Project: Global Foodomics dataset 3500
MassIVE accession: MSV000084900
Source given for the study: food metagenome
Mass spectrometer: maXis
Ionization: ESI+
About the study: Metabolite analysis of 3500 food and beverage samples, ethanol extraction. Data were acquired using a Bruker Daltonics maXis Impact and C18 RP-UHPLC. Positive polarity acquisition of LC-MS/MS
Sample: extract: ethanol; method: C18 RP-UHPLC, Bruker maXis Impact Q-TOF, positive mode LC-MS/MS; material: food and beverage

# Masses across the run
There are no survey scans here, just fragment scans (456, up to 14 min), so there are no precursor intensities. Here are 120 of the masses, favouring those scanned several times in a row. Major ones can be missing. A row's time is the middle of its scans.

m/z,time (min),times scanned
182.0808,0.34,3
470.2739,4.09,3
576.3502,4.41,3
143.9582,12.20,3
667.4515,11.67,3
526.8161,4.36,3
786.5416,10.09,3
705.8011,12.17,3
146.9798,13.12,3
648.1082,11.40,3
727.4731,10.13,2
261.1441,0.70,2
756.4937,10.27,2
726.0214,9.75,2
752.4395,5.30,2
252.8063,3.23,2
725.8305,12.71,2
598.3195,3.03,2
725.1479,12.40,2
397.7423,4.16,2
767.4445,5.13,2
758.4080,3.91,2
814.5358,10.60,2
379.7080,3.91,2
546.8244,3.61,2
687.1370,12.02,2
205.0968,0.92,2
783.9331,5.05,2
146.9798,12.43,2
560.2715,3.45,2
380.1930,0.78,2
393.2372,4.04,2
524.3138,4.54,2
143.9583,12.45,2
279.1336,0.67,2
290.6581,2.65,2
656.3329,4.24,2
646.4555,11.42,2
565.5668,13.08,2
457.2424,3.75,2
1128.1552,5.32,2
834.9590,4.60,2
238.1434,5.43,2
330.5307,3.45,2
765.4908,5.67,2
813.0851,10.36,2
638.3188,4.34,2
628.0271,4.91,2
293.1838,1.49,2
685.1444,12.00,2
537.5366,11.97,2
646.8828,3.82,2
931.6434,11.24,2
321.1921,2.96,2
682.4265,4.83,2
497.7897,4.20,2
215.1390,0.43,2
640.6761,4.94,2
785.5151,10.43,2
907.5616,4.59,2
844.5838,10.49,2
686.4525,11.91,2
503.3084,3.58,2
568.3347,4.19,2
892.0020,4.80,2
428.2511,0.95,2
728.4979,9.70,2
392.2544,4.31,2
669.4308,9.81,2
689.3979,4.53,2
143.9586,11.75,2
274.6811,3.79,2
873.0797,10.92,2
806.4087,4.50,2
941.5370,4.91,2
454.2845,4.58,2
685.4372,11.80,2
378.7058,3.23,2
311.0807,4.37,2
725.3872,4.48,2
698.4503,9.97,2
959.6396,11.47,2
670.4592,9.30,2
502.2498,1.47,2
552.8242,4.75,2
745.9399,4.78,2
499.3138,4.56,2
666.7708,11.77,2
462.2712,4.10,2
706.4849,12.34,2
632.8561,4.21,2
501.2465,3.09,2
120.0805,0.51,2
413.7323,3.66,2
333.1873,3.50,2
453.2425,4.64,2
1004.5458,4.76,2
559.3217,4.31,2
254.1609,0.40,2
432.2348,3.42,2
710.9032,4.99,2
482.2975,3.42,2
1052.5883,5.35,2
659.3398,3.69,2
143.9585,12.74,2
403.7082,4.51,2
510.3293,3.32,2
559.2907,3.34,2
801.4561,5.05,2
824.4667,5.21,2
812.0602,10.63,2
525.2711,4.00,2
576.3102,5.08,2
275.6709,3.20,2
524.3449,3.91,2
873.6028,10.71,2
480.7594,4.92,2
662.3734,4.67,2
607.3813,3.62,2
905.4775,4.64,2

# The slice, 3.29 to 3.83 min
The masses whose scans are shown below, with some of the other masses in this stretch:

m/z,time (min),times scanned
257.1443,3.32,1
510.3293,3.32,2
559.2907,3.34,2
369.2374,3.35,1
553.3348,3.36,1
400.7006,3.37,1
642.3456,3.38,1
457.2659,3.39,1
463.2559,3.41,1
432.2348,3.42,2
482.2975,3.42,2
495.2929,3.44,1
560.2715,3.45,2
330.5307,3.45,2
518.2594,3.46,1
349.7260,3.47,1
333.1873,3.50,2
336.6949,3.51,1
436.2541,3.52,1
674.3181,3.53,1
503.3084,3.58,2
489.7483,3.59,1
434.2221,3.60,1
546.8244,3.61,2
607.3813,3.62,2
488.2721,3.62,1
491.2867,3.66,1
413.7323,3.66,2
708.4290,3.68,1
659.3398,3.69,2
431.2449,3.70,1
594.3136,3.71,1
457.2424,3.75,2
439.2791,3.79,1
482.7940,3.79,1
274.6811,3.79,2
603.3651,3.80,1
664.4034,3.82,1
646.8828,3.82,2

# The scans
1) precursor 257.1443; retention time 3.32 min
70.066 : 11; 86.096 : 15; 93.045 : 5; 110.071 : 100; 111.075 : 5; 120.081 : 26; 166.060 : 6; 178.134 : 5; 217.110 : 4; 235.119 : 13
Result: By mass alone: 120.081 C8H10N+, 86.096 C5H12N+. Formula: undetermined. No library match.

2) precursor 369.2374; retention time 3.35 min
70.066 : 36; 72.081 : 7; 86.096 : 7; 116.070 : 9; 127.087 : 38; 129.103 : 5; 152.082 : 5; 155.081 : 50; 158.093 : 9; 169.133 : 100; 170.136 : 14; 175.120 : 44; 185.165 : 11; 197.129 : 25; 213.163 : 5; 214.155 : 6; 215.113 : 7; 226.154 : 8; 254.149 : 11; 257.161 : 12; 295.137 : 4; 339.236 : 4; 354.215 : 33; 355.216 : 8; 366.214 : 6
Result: By mass alone: 169.133 C9H17N2O+, 129.103 C6H13N2O+, 127.087 C6H11N2O+, 116.070 C5H10NO2+, 86.096 C5H12N+, 72.081 C4H10N+. Tentative formulas, best first: C19H33N2O5+, score 0.21. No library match.

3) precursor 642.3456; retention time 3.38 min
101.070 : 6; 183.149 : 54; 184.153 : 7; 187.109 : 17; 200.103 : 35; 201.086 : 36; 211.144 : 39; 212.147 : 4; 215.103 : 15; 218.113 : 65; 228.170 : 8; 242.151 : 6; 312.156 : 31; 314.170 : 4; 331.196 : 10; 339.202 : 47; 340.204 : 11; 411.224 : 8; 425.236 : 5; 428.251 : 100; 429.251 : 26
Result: Ion formula probably C28H48N7O10+. A better scan would help confirm this. (p = 0.62).
Assigned peaks:
101.070 C4H9N2O+
183.149 C10H19N2O+
187.109 C11H13N3+•
201.086 C8H13N2O4+
211.144 C11H19N2O2+
228.170 C11H22N3O2+
331.196 C14H27N4O5+
339.202 C16H27N4O4+

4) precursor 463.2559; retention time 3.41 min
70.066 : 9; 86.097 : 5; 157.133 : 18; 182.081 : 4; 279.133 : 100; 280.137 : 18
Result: Ion formula probably C23H35N4O6+. This spectrum alone may not be enough to confirm it. (p = 0.71).
Assigned peaks:
157.133 C8H17N2O+
182.081 C9H12NO3+
279.133 C14H19N2O4+
Possible structures for C23H34N4O6 [M+H]+ (probability):
CCC(C)C(NC(=O)C1CCCN1C(=O)C(N)Cc1ccccc1)C(=O)NC(CO)C(=O)O, p=28%
not listed, p=72%

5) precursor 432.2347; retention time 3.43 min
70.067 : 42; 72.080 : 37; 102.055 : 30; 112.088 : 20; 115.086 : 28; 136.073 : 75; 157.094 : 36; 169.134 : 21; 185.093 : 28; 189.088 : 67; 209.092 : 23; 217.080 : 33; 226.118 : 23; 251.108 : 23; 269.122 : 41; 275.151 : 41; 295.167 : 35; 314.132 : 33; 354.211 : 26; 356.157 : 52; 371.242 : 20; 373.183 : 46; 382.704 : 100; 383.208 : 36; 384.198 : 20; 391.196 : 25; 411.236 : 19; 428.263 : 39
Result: By mass alone: 115.086 C5H11N2O+, 102.055 C4H8NO2+, 72.080 C4H10N+. Formula: undetermined. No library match.

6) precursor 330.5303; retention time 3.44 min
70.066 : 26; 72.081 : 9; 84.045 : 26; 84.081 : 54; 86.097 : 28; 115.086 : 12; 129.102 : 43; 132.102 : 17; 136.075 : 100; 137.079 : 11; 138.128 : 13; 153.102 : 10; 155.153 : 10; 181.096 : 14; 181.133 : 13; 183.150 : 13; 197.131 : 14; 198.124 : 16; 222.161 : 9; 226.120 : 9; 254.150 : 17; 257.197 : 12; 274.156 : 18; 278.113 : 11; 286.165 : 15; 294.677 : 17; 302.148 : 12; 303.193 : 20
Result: By mass alone: 129.102 C6H13N2O+, 115.086 C5H11N2O+, 86.097 C5H12N+, 84.081 C5H10N+, 84.045 C4H6NO+, 72.081 C4H10N+. Formula: undetermined. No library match.

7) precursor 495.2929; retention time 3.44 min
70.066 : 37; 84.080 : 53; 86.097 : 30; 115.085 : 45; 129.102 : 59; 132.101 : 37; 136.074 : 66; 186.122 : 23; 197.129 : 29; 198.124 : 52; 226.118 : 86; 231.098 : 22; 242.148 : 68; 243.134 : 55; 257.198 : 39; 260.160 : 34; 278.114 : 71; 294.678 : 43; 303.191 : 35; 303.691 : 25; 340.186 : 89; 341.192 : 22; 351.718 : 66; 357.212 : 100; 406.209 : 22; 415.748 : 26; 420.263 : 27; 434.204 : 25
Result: By mass alone: 129.102 C6H13N2O+, 115.085 C5H11N2O+, 86.097 C5H12N+, 84.080 C5H10N+. Formula: undetermined. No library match.

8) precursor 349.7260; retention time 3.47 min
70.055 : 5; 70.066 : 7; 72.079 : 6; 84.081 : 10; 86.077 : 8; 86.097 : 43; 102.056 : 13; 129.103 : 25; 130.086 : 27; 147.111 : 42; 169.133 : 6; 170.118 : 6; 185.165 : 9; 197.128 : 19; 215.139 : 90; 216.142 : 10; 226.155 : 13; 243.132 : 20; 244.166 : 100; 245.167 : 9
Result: By mass alone: 129.103 C6H13N2O+, 86.097 C5H12N+, 84.081 C5H10N+. Formula: undetermined. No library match.

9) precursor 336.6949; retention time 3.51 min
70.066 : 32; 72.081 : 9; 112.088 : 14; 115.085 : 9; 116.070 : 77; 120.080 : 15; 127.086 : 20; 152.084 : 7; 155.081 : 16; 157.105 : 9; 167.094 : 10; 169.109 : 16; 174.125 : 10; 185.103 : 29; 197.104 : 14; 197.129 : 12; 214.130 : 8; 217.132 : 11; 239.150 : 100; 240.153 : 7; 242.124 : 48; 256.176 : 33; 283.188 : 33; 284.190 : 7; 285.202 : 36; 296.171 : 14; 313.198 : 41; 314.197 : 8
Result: By mass alone: 120.080 C8H10N+, 116.070 C5H10NO2+, 115.085 C5H11N2O+, 72.081 C4H10N+. Formula: undetermined. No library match.

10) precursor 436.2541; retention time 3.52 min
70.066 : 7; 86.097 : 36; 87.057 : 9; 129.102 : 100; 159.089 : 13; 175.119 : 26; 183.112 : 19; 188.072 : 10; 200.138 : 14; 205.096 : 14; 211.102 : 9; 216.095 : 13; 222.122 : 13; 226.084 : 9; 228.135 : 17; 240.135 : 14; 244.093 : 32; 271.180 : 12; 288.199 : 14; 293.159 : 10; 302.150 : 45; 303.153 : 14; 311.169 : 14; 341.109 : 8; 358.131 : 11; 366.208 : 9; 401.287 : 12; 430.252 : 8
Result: By mass alone: 129.102 C6H13N2O+, 86.097 C5H12N+, 70.066 C4H8N+. Formula: undetermined. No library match.

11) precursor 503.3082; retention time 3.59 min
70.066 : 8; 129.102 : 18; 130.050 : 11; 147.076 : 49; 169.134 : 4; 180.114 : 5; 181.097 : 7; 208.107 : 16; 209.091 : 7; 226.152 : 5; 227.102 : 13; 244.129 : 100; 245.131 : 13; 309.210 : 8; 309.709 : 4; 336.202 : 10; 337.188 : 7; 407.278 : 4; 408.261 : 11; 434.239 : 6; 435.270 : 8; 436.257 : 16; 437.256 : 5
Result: By mass alone: 147.076 C5H11N2O3+, 130.050 C5H8NO3+, 70.066 C4H8N+. Formula: undetermined. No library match.

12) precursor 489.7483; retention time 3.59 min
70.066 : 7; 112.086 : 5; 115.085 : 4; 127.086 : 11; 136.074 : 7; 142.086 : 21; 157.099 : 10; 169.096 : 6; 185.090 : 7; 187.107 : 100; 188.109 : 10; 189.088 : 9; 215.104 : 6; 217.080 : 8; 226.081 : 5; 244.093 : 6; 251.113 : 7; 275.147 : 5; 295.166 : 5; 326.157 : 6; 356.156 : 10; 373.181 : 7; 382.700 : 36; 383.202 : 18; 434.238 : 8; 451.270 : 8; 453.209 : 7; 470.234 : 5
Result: By mass alone: 127.086 C6H11N2O+, 70.066 C4H8N+. Formula: undetermined. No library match.

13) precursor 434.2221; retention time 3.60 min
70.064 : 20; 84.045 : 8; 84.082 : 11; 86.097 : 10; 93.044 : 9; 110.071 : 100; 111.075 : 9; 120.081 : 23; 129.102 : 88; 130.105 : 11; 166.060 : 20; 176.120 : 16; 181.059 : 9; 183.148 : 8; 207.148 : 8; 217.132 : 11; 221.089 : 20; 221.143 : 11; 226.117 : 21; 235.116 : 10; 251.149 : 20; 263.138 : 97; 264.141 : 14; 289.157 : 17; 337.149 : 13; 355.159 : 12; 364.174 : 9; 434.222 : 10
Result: By mass alone: 129.102 C6H13N2O+, 120.081 C8H10N+, 93.044 C5H5N2+, 86.097 C5H12N+, 84.045 C4H6NO+, 70.064 C4H8N+. Formula: undetermined. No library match.

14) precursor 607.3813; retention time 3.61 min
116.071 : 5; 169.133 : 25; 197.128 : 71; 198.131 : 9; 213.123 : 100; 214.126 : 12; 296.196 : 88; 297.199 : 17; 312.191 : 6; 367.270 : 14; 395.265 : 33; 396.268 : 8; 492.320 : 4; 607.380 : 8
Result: [M+H]+ of C30H50N6O7; a weak lead is CC(C)C(NC(=O)C1CCCN1)C(=O)NC(C(=O)NC(C(=O)N1CCCC1C(=O)N1CCCC1C(=O)O)C(C)C)C(C)C or something close to it. (p = 0.65). Likely class: Polypeptides.
Assigned peaks:
116.071 C5H10NO2+
169.133 C9H17N2O+
197.128 C10H17N2O2+
213.123 C10H17N2O3+
296.196 C15H26N3O3+
312.191 C15H26N3O4+
367.270 C19H35N4O3+
607.380 C30H51N6O7+ precursor

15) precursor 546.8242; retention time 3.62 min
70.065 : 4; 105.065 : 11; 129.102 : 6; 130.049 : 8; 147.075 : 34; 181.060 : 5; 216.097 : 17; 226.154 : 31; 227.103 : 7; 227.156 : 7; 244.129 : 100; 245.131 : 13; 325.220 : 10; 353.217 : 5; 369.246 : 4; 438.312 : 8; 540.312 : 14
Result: By mass alone: 147.075 C5H11N2O3+, 130.049 C5H8NO3+, 129.102 C6H13N2O+, 105.065 C3H9N2O2+. Formula: undetermined. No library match.

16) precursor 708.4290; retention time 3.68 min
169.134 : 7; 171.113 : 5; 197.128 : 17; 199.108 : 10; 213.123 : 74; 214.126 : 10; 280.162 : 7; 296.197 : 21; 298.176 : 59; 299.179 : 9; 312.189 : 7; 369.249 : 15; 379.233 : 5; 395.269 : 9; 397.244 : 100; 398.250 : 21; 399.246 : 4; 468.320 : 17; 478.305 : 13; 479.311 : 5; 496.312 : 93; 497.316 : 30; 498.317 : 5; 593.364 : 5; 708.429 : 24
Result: Likely CC(C)C(NC(=O)C(NC(=O)C1CCCN1C(=O)C(N)C(C)O)C(C)C)C(=O)NC(C(=O)N1CCCC1C(=O)N1CCCC1C(=O)O)C(C)C or a close isomer (C34H57N7O9, [M+H]+). (p = 0.79).
Assigned peaks:
169.134 C9H17N2O+
171.113 C8H15N2O2+
197.128 C10H17N2O2+
199.108 C9H15N2O3+
213.123 C10H17N2O3+
395.269 C25H35N2O2+
468.320 C28H42N3O3+
708.429 C34H58N7O9+ precursor

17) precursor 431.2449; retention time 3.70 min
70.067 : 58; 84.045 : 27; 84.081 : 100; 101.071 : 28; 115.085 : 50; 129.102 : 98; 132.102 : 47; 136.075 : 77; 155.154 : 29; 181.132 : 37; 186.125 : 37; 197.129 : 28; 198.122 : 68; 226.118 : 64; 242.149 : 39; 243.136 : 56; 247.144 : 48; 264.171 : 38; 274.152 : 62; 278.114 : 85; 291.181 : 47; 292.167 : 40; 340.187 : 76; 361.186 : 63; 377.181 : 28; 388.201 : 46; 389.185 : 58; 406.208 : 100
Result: By mass alone: 155.154 C9H19N2+, 132.102 C6H14NO2+, 129.102 C6H13N2O+, 101.071 C4H9N2O+, 84.081 C5H10N+, 84.045 C4H6NO+. Formula: undetermined. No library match.

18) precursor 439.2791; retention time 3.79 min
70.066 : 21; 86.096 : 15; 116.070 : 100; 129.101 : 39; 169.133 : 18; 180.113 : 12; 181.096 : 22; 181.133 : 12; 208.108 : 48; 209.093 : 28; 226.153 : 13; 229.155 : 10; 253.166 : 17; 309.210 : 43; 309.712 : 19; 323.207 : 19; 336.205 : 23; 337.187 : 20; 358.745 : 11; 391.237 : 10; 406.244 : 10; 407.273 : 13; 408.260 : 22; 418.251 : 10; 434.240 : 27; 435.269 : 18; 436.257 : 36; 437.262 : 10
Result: By mass alone: 169.133 C9H17N2O+, 116.070 C5H10NO2+, 86.096 C5H12N+. Formula: undetermined. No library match.

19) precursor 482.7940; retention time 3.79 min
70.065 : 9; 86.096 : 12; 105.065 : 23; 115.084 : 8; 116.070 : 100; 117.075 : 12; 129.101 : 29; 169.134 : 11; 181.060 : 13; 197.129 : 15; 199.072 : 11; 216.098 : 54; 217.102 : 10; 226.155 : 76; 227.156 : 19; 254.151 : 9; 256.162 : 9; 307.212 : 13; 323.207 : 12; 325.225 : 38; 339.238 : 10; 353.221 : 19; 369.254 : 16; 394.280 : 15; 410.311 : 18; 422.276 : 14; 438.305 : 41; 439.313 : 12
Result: By mass alone: 169.134 C9H17N2O+, 116.070 C5H10NO2+, 105.065 C3H9N2O2+, 86.096 C5H12N+, 70.065 C4H8N+. Formula: undetermined. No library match.

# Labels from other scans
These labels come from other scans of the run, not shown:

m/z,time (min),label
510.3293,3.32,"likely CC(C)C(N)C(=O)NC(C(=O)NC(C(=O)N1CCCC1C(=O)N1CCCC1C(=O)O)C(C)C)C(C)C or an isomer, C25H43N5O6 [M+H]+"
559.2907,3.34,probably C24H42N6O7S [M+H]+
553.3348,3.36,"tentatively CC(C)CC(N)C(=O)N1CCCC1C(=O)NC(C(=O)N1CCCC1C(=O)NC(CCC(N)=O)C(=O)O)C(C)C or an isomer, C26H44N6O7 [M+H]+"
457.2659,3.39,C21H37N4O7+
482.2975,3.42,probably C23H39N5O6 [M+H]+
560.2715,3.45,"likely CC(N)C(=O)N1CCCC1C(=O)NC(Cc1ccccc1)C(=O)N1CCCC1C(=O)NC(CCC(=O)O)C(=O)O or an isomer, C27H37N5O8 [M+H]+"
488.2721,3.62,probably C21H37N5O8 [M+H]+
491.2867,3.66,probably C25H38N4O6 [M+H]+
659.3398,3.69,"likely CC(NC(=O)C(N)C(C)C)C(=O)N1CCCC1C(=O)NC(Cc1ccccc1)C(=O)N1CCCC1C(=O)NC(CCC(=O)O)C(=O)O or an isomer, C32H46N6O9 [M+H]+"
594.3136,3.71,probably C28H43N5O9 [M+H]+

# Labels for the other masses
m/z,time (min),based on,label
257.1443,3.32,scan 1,unassigned
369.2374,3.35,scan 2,unassigned
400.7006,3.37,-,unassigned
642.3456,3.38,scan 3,tentatively C28H48N7O10+
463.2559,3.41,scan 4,tentatively C23H35N4O6+
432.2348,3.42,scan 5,unassigned
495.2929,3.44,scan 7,unassigned
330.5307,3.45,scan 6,unassigned
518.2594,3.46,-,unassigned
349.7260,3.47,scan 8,unassigned
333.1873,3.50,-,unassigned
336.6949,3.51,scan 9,unassigned
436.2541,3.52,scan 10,unassigned
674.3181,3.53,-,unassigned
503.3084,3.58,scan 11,unassigned
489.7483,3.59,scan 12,unassigned
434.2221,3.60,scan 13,unassigned
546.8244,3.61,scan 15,unassigned
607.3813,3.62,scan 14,"tentatively CC(C)C(NC(=O)C1CCCN1)C(=O)NC(C(=O)NC(C(=O)N1CCCC1C(=O)N1CCCC1C(=O)O)C(C)C)C(C)C or an isomer, C30H50N6O7 [M+H]+"
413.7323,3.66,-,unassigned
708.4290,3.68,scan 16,"likely CC(C)C(NC(=O)C(NC(=O)C1CCCN1C(=O)C(N)C(C)O)C(C)C)C(=O)NC(C(=O)N1CCCC1C(=O)N1CCCC1C(=O)O)C(C)C or an isomer, C34H57N7O9 [M+H]+"
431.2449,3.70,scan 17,unassigned
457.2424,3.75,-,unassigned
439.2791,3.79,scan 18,unassigned
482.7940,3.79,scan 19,unassigned
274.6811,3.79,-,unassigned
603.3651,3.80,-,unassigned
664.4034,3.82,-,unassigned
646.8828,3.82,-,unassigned